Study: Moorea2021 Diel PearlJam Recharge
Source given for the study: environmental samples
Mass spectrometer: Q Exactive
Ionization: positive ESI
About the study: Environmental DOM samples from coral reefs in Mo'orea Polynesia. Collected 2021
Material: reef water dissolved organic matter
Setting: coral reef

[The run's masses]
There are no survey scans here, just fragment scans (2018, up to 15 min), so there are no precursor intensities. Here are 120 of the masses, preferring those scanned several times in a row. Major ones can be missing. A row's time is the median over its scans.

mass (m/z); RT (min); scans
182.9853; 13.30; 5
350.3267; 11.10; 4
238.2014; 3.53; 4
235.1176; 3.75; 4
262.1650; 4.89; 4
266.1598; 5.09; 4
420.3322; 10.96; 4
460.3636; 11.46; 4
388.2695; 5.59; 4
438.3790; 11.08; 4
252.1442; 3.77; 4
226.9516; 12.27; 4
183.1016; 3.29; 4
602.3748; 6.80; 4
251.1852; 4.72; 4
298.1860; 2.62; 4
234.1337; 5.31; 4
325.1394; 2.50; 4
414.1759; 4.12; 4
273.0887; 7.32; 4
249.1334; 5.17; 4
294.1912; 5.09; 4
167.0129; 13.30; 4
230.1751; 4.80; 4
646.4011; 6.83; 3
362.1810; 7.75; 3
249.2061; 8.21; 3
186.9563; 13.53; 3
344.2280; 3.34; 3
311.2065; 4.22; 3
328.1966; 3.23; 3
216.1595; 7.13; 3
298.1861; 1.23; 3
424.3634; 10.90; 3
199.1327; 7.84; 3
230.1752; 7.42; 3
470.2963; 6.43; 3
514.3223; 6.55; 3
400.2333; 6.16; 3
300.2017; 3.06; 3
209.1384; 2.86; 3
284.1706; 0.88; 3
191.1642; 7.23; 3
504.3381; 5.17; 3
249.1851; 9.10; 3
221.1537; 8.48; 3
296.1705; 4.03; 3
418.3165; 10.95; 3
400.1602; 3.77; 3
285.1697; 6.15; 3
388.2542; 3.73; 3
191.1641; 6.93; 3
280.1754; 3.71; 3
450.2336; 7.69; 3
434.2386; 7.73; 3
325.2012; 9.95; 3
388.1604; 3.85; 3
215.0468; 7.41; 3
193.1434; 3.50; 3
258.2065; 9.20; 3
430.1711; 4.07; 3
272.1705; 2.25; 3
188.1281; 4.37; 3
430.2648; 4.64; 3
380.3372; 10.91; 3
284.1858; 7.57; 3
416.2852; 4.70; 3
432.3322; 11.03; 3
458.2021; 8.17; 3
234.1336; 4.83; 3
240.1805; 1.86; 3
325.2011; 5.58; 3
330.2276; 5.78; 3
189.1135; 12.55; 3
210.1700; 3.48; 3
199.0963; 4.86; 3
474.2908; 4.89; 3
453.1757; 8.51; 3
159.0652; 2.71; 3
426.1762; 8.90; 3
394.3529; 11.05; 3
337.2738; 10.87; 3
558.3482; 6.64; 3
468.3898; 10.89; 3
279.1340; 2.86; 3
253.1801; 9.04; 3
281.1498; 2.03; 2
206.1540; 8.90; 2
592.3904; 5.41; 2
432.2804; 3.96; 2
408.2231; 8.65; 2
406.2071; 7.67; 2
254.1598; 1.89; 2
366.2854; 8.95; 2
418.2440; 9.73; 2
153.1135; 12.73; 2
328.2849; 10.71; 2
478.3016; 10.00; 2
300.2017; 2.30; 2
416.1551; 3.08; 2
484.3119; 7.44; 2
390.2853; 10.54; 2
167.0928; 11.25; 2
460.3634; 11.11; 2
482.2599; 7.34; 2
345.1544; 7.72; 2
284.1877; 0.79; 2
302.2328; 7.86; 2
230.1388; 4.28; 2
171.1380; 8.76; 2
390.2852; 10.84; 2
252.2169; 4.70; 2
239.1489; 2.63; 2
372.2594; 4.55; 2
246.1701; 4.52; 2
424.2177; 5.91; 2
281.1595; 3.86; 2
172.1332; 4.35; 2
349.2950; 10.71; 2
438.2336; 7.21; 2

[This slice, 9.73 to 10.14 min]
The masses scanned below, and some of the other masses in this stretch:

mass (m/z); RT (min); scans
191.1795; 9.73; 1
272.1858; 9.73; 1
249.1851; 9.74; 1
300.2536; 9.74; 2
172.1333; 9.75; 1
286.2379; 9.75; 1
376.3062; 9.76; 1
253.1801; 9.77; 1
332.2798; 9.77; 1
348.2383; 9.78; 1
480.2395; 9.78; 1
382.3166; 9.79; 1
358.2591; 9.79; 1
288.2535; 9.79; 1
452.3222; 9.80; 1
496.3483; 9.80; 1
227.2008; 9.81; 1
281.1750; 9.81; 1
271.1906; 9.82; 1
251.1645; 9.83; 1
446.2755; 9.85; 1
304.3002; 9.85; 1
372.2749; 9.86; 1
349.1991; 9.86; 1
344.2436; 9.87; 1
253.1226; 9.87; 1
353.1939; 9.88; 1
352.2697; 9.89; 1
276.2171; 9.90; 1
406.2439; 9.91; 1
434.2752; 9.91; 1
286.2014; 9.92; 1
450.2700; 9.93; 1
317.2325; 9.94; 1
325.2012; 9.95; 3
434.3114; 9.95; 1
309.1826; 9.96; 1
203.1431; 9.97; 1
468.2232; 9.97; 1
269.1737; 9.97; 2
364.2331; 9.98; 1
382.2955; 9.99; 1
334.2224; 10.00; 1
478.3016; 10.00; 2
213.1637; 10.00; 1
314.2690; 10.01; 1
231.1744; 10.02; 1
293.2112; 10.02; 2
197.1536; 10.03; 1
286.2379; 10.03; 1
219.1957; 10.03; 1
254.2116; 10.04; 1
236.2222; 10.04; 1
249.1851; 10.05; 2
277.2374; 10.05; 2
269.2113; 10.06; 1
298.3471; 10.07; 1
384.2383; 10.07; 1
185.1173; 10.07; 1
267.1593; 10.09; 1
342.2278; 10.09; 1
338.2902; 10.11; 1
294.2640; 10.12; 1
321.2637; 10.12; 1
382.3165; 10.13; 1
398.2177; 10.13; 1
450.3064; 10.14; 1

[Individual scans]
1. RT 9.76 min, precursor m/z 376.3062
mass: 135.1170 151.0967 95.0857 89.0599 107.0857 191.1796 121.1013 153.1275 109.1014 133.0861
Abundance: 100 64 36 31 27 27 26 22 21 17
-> Ion C20H42NO5+, likely [M+NH4]+ of C20H38O5; structure open. Confidence 0.89.
Assigned peaks:
m/z 95.0857 C7H11+
m/z 107.0857 C8H11+
m/z 109.1014 C8H13+
m/z 121.1013 C9H13+
m/z 135.1170 C10H15+
m/z 151.0967 C6H15O4+
m/z 153.1275 C10H17O+
m/z 191.1796 C14H23+

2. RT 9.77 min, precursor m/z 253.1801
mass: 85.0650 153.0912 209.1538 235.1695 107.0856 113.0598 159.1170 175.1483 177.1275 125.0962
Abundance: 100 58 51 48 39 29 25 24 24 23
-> Ion C15H25O3+, likely [M+H]+ of C15H24O3; structure open. Confidence 0.85.
Assigned peaks:
m/z 85.0650 C5H9O+
m/z 107.0856 C8H11+
m/z 113.0598 C6H9O2+
m/z 125.0962 C8H13O+
m/z 153.0912 C9H13O2+
m/z 159.1170 C12H15+
m/z 175.1483 C13H19+ loss of C2H6O3
m/z 177.1275 C12H17O+ loss of C3H8O2
m/z 209.1538 C13H21O2+ loss of C2H4O
m/z 235.1695 C15H23O2+ loss of H2O

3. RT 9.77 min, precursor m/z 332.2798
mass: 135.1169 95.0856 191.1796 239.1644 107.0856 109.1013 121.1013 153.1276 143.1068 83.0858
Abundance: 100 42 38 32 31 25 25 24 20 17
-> Ion C18H38NO4+, likely [M+NH4]+ of C18H34O4; structure open. Confidence 0.86.
Assigned peaks:
m/z 83.0858 C6H11+
m/z 95.0856 C7H11+
m/z 107.0856 C8H11+
m/z 109.1013 C8H13+
m/z 121.1013 C9H13+
m/z 135.1169 C10H15+
m/z 143.1068 C8H15O2+
m/z 153.1276 C10H17O+

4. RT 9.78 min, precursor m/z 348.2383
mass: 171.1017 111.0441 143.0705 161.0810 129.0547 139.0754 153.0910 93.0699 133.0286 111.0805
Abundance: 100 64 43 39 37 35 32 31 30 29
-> Ion formula C17H34NO6+; adduct and structure open. Confidence 0.99.
Assigned peaks:
m/z 93.0699 C7H9+
m/z 111.0441 C6H7O2+
m/z 111.0805 C7H11O+
m/z 129.0547 C6H9O3+
m/z 133.0286 C8H5O2+
m/z 139.0754 C8H11O2+
m/z 143.0705 C7H11O3+
m/z 153.0910 C9H13O2+
m/z 161.0810 C7H13O4+
m/z 171.1017 C9H15O3+

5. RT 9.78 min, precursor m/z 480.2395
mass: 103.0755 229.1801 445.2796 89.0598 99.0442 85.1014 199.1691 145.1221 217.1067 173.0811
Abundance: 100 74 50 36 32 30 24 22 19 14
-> Fragments with one fitting formula: 173.0811 C8H13O4+, 103.0755 C5H11O2+, 99.0442 C5H7O2+, 89.0598 C4H9O2+, 85.1014 C6H13+. Possible markers: 89.0598 (polyethylene glycol unit).

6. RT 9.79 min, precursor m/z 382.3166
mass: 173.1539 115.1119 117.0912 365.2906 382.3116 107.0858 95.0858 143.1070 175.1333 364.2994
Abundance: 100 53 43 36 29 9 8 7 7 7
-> Ion C19H44NO6+, likely [M+NH4]+ of C19H40O6; structure open. Confidence 0.93. Likely class: Organooxygen compounds.
Assigned peaks:
m/z 95.0858 C7H11+
m/z 107.0858 C8H11+
m/z 115.1119 C7H15O+
m/z 117.0912 C6H13O2+
m/z 143.1070 C8H15O2+
m/z 173.1539 C10H21O2+
m/z 175.1333 C9H19O3+
m/z 365.2906 C19H41O6+ loss of NH3
Ranked candidates for C19H40O6 [M+NH4]+:
5,8,11,14-tetramethyl-4,7,10,13,16-pentaoxaicosan-2-ol, CCCCOCC(C)OCC(C)OCC(C)OCC(C)OCC(C)O, p=0.47
CCCCOC(C)COC(C)COC(C)COC(C)COC(C)CO, p=0.11
CC(C)COC(C)COC(C)COC(C)COC(C)COC(C)CO, p=0.09
something else, p=0.33

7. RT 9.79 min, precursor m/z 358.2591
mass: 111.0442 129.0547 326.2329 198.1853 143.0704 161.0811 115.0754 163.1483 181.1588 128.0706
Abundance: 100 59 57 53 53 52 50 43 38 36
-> Ion formula C19H36NO5+; adduct and structure open. Confidence 0.98. Likely class: Fatty Acyls.
Assigned peaks:
m/z 111.0442 C6H7O2+
m/z 115.0754 C6H11O2+
m/z 128.0706 C6H10NO2+
m/z 129.0547 C6H9O3+
m/z 143.0704 C7H11O3+
m/z 161.0811 C7H13O4+
m/z 163.1483 C12H19+
m/z 181.1588 C12H21O+
m/z 198.1853 C12H24NO+
m/z 326.2329 C18H32NO4+ loss of CH4O

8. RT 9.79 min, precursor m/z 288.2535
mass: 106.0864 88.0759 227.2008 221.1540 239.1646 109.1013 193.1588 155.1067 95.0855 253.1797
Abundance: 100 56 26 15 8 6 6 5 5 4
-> Ion C16H34NO3+, likely [M+H]+ of C16H33NO3; structure open. Confidence 0.95.
Assigned peaks:
m/z 88.0759 C4H10NO+
m/z 95.0855 C7H11+
m/z 106.0864 C4H12NO2+
m/z 109.1013 C8H13+
m/z 155.1067 C9H15O2+
m/z 193.1588 C13H21O+
m/z 227.2008 C14H27O2+ loss of C2H7NO
Ranked candidates for C16H33NO3 [M+H]+:
Lauryl diethanolamide, CCCCCCCCCCCC(=O)N(CCO)CCO, p=0.49
something else, p=0.51

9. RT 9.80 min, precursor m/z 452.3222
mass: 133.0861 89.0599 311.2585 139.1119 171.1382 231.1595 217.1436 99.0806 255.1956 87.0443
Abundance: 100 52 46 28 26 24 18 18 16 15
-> Ion C22H46NO8+, likely [M+NH4]+ of C22H42O8; structure open. Confidence 0.84.
Assigned peaks:
m/z 87.0443 C4H7O2+
m/z 89.0599 C4H9O2+
m/z 99.0806 C6H11O+
m/z 133.0861 C6H13O3+
m/z 139.1119 C9H15O+
m/z 171.1382 C10H19O2+
m/z 217.1436 C11H21O4+
m/z 231.1595 C12H23O4+
m/z 311.2585 C19H35O3+

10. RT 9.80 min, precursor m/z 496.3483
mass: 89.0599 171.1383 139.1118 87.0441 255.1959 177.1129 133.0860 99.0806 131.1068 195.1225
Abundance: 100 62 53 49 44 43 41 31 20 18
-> Ion C24H50NO9+, likely [M+NH4]+ of C24H46O9; structure open. Confidence 0.84.
Assigned peaks:
m/z 87.0441 C4H7O2+
m/z 89.0599 C4H9O2+
m/z 99.0806 C6H11O+
m/z 131.1068 C7H15O2+
m/z 133.0860 C6H13O3+
m/z 139.1118 C9H15O+
m/z 171.1383 C10H19O2+
m/z 177.1129 C8H17O4+
m/z 195.1225 C8H19O5+
m/z 255.1959 C15H27O3+

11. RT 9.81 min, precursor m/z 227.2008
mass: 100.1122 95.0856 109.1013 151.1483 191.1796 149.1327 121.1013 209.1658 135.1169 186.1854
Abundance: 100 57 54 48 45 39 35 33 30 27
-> Ion C14H27O2+, likely [M+H]+ of C14H26O2; structure open. Confidence 0.96.
Assigned peaks:
m/z 95.0856 C7H11+
m/z 109.1013 C8H13+
m/z 121.1013 C9H13+
m/z 149.1327 C11H17+
m/z 151.1483 C11H19+ loss of C3H8O2
m/z 191.1796 C14H23+ loss of 2 H2O

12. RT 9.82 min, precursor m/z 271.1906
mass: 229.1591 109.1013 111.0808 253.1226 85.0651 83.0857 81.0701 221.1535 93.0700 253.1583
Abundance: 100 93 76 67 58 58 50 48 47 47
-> Ion formula C15H27O4+; adduct and structure open. Confidence 0.96.
Assigned peaks:
m/z 81.0701 C6H9+
m/z 83.0857 C6H11+
m/z 85.0651 C5H9O+
m/z 93.0700 C7H9+
m/z 109.1013 C8H13+
m/z 111.0808 C7H11O+
m/z 221.1535 C14H21O2+

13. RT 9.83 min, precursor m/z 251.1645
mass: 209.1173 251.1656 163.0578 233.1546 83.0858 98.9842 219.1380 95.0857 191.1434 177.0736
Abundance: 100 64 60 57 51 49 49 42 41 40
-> Ion C15H23O3+, likely [M+H]+ of C15H22O3; structure open. Confidence 0.71.
Assigned peaks:
m/z 83.0858 C6H11+
m/z 95.0857 C7H11+
m/z 191.1434 C13H19O+ loss of C2H4O2
m/z 209.1173 C12H17O3+ loss of C3H6
m/z 219.1380 C14H19O2+ loss of CH4O
m/z 233.1546 C15H21O2+ loss of H2O
m/z 251.1656 precursor

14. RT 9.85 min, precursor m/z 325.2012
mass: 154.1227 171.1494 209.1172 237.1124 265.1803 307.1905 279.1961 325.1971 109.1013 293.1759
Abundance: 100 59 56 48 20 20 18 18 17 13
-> Tentative composition C18H29O5+. Confidence 0.52.
Assigned peaks:
m/z 109.1013 C8H13+
m/z 209.1172 C12H17O3+
m/z 237.1124 C13H17O4+ loss of C5H12O
m/z 265.1803 C16H25O3+ loss of C2H4O2
m/z 279.1961 C17H27O3+ loss of CH2O2
m/z 293.1759 C17H25O4+ loss of CH4O
m/z 307.1905 C18H27O4+ loss of H2O

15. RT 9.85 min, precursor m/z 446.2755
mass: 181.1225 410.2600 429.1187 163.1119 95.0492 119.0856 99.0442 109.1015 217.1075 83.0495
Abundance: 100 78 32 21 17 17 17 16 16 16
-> Tentative composition C22H40NO8+. Confidence 0.57.
Assigned peaks:
m/z 83.0495 C5H7O+
m/z 95.0492 C6H7O+
m/z 99.0442 C5H7O2+
m/z 109.1015 C8H13+
m/z 119.0856 C9H11+
m/z 163.1119 C11H15O+
m/z 181.1225 C11H17O2+
m/z 217.1075 C10H17O5+

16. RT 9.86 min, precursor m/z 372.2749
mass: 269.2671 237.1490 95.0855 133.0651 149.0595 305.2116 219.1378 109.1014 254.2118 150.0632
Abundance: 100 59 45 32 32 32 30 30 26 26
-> Tentative composition C20H38NO5+. This scan alone may not settle the call. Confidence 0.80.
Assigned peaks:
m/z 95.0855 C7H11+
m/z 109.1014 C8H13+
m/z 133.0651 C9H9O+
m/z 149.0595 C9H9O2+
m/z 254.2118 C15H28NO2+
m/z 305.2116 C19H29O3+

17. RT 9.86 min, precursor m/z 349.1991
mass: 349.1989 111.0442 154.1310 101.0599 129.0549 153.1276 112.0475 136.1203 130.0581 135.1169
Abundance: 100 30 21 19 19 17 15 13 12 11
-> Ion C18H30NaO5+, likely [M+Na]+ of C18H30O5; structure open. This ion alone may not settle the call. Confidence 0.76.
Assigned peaks:
m/z 101.0599 C5H9O2+
m/z 111.0442 C6H7O2+
m/z 129.0549 C6H9O3+
m/z 135.1169 C10H15+
m/z 153.1276 C10H17O+
m/z 349.1989 precursor

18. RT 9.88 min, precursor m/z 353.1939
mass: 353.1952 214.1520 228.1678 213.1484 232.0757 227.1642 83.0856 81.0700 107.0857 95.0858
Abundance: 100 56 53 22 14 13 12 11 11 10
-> Ion C17H30NaO6+, likely [M+Na]+ of C17H30O6; structure open. This ion alone may not settle the call. Confidence 0.90.
Assigned peaks:
m/z 81.0700 C6H9+
m/z 83.0856 C6H11+
m/z 95.0858 C7H11+
m/z 107.0857 C8H11+
m/z 213.1484 C12H21O3+
m/z 227.1642 C13H23O3+
m/z 353.1952 precursor

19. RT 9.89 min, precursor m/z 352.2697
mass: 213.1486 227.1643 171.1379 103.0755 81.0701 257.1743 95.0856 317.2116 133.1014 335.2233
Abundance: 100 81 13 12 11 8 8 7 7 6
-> Fragments with one fitting formula: 133.1014 C10H13+, 103.0755 C5H11O2+, 95.0856 C7H11+, 81.0701 C6H9+.

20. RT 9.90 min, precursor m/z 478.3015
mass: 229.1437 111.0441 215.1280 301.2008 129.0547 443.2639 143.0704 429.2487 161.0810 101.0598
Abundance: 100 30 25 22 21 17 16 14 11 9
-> Ion C23H44NO9+, likely [M+NH4]+ of C23H40O9; structure open. Confidence 0.99.
Assigned peaks:
m/z 101.0598 C5H9O2+
m/z 111.0441 C6H7O2+
m/z 129.0547 C6H9O3+
m/z 143.0704 C7H11O3+
m/z 161.0810 C7H13O4+
m/z 215.1280 C11H19O4+
m/z 229.1437 C12H21O4+
m/z 301.2008 C16H29O5+
m/z 429.2487 C22H37O8+
m/z 443.2639 C23H39O8+ loss of H2O + NH3

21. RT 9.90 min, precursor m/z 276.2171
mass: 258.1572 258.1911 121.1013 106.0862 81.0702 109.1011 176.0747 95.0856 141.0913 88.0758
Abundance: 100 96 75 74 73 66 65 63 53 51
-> Tentative composition C14H30NO4+. This ion alone may not settle the call. Confidence 0.63.
Assigned peaks:
m/z 81.0702 C6H9+
m/z 88.0758 C4H10NO+
m/z 95.0856 C7H11+
m/z 106.0862 C4H12NO2+
m/z 109.1011 C8H13+
m/z 121.1013 C9H13+
m/z 141.0913 C8H13O2+

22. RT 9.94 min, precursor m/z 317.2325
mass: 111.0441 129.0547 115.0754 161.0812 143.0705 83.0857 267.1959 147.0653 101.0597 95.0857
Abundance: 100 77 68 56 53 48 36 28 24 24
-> Tentatively 7-(10-hydroxydecoxy)-7-oxoheptanoic acid, O=C(O)CCCCCC(=O)OCCCCCCCCCCO or a related isomer (C17H32O5, [M+H]+). Confidence 0.52.
Assigned peaks:
m/z 83.0857 C6H11+
m/z 95.0857 C7H11+
m/z 101.0597 C5H9O2+
m/z 111.0441 C6H7O2+
m/z 115.0754 C6H11O2+
m/z 129.0547 C6H9O3+
m/z 143.0705 C7H11O3+
m/z 147.0653 C6H11O4+
m/z 161.0812 C7H13O4+
m/z 267.1959 C16H27O3+
Ranked candidates for C17H32O5 [M+H]+:
7-(10-hydroxydecoxy)-7-oxoheptanoic acid, O=C(O)CCCCCC(=O)OCCCCCCCCCCO, p=0.21
something else, p=0.79

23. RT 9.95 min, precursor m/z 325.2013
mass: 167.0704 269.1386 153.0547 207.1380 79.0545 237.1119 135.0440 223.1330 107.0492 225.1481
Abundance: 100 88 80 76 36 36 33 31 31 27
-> Ion formula C18H29O5+; adduct and structure open. Confidence 0.99.
Assigned peaks:
m/z 79.0545 C6H7+
m/z 107.0492 C7H7O+
m/z 135.0440 C8H7O2+
m/z 153.0547 C8H9O3+
m/z 167.0704 C9H11O3+
m/z 207.1380 C13H19O2+
m/z 223.1330 C13H19O3+
m/z 225.1481 C13H21O3+
m/z 237.1119 C13H17O4+ loss of C5H12O
m/z 269.1386 C14H21O5+ loss of C4H8

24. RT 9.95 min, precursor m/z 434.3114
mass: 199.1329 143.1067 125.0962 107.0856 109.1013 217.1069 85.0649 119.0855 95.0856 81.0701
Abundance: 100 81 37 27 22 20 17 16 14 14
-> Ion C22H44NO7+, likely [M+NH4]+ of C22H40O7; structure open. Confidence 0.87.
Assigned peaks:
m/z 81.0701 C6H9+
m/z 85.0649 C5H9O+
m/z 95.0856 C7H11+
m/z 107.0856 C8H11+
m/z 109.1013 C8H13+
m/z 119.0855 C9H11+
m/z 125.0962 C8H13O+
m/z 143.1067 C8H15O2+
m/z 199.1329 C11H19O3+
m/z 217.1069 C10H17O5+

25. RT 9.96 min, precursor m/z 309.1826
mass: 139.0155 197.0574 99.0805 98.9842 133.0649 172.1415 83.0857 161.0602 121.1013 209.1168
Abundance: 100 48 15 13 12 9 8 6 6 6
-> Tentative composition C14H30O5P+. Confidence 0.59.
Assigned peaks:
m/z 83.0857 C6H11+
m/z 98.9842 H4O4P+
m/z 99.0805 C6H11O+
m/z 121.1013 C9H13+
m/z 133.0649 C9H9O+
m/z 139.0155 C3H8O4P+
m/z 197.0574 C6H14O5P+

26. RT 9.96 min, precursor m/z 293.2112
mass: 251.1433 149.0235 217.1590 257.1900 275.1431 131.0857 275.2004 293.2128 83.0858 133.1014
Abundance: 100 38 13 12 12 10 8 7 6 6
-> Ion C18H29O3+, likely [M+H]+ of C18H28O3; structure open. Much of the strong signal is not assigned to this ion.

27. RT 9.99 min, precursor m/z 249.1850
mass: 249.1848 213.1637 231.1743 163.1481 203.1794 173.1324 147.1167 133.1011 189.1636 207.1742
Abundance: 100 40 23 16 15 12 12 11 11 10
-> Ion C16H25O2+, likely [M+H]+ of C16H24O2; structure open. Confidence 0.77.
Assigned peaks:
m/z 133.1011 C10H13+
m/z 147.1167 C11H15+
m/z 163.1481 C12H19+ loss of C4H6O2
m/z 173.1324 C13H17+ loss of C3H8O2
m/z 189.1636 C14H21+ loss of C2H4O2
m/z 203.1794 C15H23+ loss of CH2O2
m/z 207.1742 C14H23O+ loss of C2H2O
m/z 213.1637 C16H21+ loss of 2 H2O
m/z 231.1743 C16H23O+ loss of H2O
m/z 249.1848 precursor

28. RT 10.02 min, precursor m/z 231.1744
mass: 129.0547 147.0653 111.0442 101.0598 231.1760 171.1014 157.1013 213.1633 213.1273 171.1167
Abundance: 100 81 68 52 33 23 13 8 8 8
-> Appears at about the same time as scan 27, and together they fit one molecule, C16H24O2, as [M+H]+ there and [M+H-H2O]+ here. The ion is then C16H23O+.

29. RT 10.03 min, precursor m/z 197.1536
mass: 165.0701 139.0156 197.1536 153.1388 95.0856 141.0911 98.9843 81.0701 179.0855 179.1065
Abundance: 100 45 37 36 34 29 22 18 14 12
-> Ion formula C12H21O2+; adduct and structure open. Much of the strong signal is not assigned to this ion.

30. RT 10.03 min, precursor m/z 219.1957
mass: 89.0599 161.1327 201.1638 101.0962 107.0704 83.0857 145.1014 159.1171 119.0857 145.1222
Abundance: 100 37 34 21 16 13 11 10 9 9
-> Tentatively 1-[2-(2-butoxyethoxy)ethoxy]butane, CCCCOCCOCCOCCCC or a related isomer (C12H26O3, [M+H]+). Confidence 0.51. Likely class: Organooxygen compounds.
Assigned peaks:
m/z 83.0857 C6H11+
m/z 101.0962 C6H13O+
m/z 107.0704 C4H11O3+
m/z 145.1222 C8H17O2+ loss of C4H10O

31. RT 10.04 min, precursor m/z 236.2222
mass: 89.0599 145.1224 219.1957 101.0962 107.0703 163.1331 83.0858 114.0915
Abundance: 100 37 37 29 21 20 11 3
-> Comes out with scan 30, and the two masses fit one molecule, C12H26O3, as [M+H]+ there and [M+NH4]+ here. [M+NH4]+ of C12H26O3, probably 1-[2-(2-butoxyethoxy)ethoxy]butane, CCCCOCCOCCOCCCC. Confidence 0.80. Likely class: Organooxygen compounds.
Assigned peaks:
m/z 83.0858 C6H11+
m/z 101.0962 C6H13O+ (piece *CCOCCCC)
m/z 107.0703 C4H11O3+
m/z 163.1331 C8H19O3+ (piece *OCCOCCOCCCC)
m/z 219.1957 C12H27O3+ loss of NH3
Ranked candidates for C12H26O3 [M+NH4]+:
1-[2-(2-butoxyethoxy)ethoxy]butane, CCCCOCCOCCOCCCC, p=0.80
something else, p=0.20

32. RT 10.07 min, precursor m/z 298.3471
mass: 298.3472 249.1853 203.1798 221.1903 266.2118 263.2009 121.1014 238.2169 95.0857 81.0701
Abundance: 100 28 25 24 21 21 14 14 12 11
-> Fragments with one fitting formula: 95.0857 C7H11+, 81.0701 C6H9+.

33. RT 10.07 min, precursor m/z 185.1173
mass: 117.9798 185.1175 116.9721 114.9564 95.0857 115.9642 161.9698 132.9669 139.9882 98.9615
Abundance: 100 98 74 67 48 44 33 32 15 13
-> Tentative composition C10H17O3+. This scan alone may not settle the call. Much of the strong signal is not assigned to this ion.

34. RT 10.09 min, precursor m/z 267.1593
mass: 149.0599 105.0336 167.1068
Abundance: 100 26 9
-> Tentatively 2-(2-butoxyethoxy)ethyl benzoate, CCCCOCCOCCOC(=O)c1ccccc1 (C15H22O4, [M+H]+). Confidence 0.69. Likely class: Benzene and substituted derivatives.
Assigned peaks:
m/z 105.0336 C7H5O+
m/z 149.0599 C9H9O2+
m/z 167.1068 C10H15O2+
Ranked candidates for C15H22O4 [M+H]+:
2-(2-butoxyethoxy)ethyl benzoate, CCCCOCCOCCOC(=O)c1ccccc1, p=0.69
something else, p=0.31

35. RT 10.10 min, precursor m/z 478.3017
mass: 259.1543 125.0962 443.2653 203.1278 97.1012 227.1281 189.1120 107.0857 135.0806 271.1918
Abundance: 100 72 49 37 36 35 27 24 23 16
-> Tentative composition C23H44NO9+.
Assigned peaks:
m/z 97.1012 C7H13+
m/z 107.0857 C8H11+
m/z 125.0962 C8H13O+
m/z 135.0806 C9H11O+
m/z 189.1120 C9H17O4+
m/z 203.1278 C10H19O4+
m/z 227.1281 C12H19O4+
m/z 259.1543 C13H23O5+
m/z 443.2653 C23H39O8+ loss of H2O + NH3

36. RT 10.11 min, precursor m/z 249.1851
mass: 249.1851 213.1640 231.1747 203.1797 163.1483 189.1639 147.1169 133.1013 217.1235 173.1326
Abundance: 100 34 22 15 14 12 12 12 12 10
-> Ion formula C16H25O2+; adduct and structure open. Confidence 1.00.
Assigned peaks:
m/z 133.1013 C10H13+
m/z 147.1169 C11H15+
m/z 163.1483 C12H19+ loss of C4H6O2
m/z 173.1326 C13H17+ loss of C3H8O2
m/z 189.1639 C14H21+ loss of C2H4O2
m/z 203.1797 C15H23+ loss of CH2O2
m/z 213.1640 C16H21+ loss of 2 H2O
m/z 231.1747 C16H23O+ loss of H2O
m/z 249.1851 precursor

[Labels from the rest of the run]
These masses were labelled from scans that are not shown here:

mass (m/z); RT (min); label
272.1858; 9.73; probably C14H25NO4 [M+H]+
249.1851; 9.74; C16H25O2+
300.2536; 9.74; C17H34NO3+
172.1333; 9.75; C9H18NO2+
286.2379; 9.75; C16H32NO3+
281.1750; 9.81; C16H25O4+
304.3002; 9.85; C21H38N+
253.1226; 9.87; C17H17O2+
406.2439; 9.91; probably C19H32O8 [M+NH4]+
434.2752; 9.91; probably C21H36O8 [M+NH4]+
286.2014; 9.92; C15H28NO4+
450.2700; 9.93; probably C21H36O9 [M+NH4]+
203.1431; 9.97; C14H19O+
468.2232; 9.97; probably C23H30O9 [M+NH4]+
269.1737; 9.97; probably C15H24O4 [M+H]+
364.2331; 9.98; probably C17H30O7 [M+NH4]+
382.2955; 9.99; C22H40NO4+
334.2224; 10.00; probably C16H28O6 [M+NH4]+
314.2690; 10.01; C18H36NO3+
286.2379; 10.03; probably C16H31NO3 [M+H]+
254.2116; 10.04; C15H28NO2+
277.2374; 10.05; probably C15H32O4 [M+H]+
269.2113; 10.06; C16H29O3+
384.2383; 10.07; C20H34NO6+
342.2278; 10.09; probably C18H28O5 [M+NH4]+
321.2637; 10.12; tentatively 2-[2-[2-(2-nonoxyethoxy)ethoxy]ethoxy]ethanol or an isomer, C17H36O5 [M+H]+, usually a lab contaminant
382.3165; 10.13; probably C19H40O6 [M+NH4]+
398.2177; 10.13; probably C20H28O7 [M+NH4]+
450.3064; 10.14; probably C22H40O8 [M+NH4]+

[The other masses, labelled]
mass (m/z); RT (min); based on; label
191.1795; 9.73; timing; probably [M+H-2H2O]+ of the molecule that gives 227.2008 (C14H26O2)
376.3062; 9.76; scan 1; probably C20H38O5 [M+NH4]+
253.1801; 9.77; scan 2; probably C15H24O3 [M+H]+
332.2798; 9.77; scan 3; probably C18H34O4 [M+NH4]+
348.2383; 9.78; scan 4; C17H34NO6+
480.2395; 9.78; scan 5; unlabelled
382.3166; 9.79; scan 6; probably C19H40O6 [M+NH4]+
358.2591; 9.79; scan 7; C19H36NO5+
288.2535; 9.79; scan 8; probably C16H33NO3 [M+H]+
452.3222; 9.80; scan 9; probably C22H42O8 [M+NH4]+
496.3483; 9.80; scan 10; probably C24H46O9 [M+NH4]+
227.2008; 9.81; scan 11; probably C14H26O2 [M+H]+
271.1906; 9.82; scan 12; C15H27O4+
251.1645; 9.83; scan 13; probably C15H22O3 [M+H]+
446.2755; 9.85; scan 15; tentatively C22H40NO8+
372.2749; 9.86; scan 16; tentatively C20H38NO5+
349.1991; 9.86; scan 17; probably C18H30O5 [M+Na]+
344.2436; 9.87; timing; probably [M+NH4]+ of the molecule that gives 349.1991 (C18H30O5)
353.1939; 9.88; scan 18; probably C17H30O6 [M+Na]+
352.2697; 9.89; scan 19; unlabelled
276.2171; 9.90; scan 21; tentatively C14H30NO4+
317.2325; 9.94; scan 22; tentatively 7-(10-hydroxydecoxy)-7-oxoheptanoic acid or an isomer, C17H32O5 [M+H]+
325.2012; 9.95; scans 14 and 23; tentatively C18H29O5+
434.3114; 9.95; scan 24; probably C22H40O7 [M+NH4]+
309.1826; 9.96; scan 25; tentatively C14H30O5P+
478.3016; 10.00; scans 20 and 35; probably C23H40O9 [M+NH4]+
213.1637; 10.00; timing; probably [M+H-2H2O]+ of the molecule that gives 249.1851 (C16H24O2)
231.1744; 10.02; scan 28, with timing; probably [M+H-H2O]+ of the molecule that gives 249.1851 (C16H24O2)
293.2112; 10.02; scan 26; probably C18H28O3 [M+H]+ (the spectrum may be mixed)
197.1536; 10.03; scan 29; probably C12H21O2+ (the spectrum may be mixed)
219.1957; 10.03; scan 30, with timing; probably [M+H]+ of the molecule that gives 236.2222 (likely 1-[2-(2-butoxyethoxy)ethoxy]butane), usually a lab contaminant
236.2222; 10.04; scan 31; likely 1-[2-(2-butoxyethoxy)ethoxy]butane, C12H26O3 [M+NH4]+, usually a lab contaminant
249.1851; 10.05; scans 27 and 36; probably C16H24O2 [M+H]+
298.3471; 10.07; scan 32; unlabelled
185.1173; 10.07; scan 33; tentatively C10H17O3+ (the spectrum may be mixed)
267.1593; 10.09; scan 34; tentatively 2-(2-butoxyethoxy)ethyl benzoate, C15H22O4 [M+H]+, usually a lab contaminant
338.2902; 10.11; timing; probably [M+NH4]+ of the molecule that gives 321.2637 (C17H36O5), usually a lab contaminant
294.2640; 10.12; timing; probably [M+NH4]+ of the molecule that gives 277.2374 (C15H32O4)

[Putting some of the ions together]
- At 9.81 min, 2 masses probably come from one molecule, C14H26O2: 227.2008 [M+H]+ and 191.1795 [M+H-2H2O]+.
- At 9.86 min, 2 masses probably come from one molecule, C18H30O5: 349.1991 [M+Na]+ and 344.2436 [M+NH4]+.
- At 10.04 min, 2 masses probably come from one molecule, likely 1-[2-(2-butoxyethoxy)ethoxy]butane (C12H26O3), usually a lab contaminant: 236.2222 [M+NH4]+ and 219.1957 [M+H]+.
- At 10.05 min, 3 masses probably come from one molecule, C16H24O2: 249.1851 [M+H]+, 231.1744 [M+H-H2O]+ and 213.1637 [M+H-2H2O]+.
- At 10.05 min, 2 masses probably come from one molecule, C15H32O4: 277.2374 [M+H]+ and 294.2640 [M+NH4]+.
- At 10.12 min, 2 masses probably come from one molecule, tentatively 2-[2-[2-(2-nonoxyethoxy)ethoxy]ethoxy]ethanol or an isomer (C17H36O5), usually a lab contaminant: 321.2637 [M+H]+ and 338.2902 [M+NH4]+.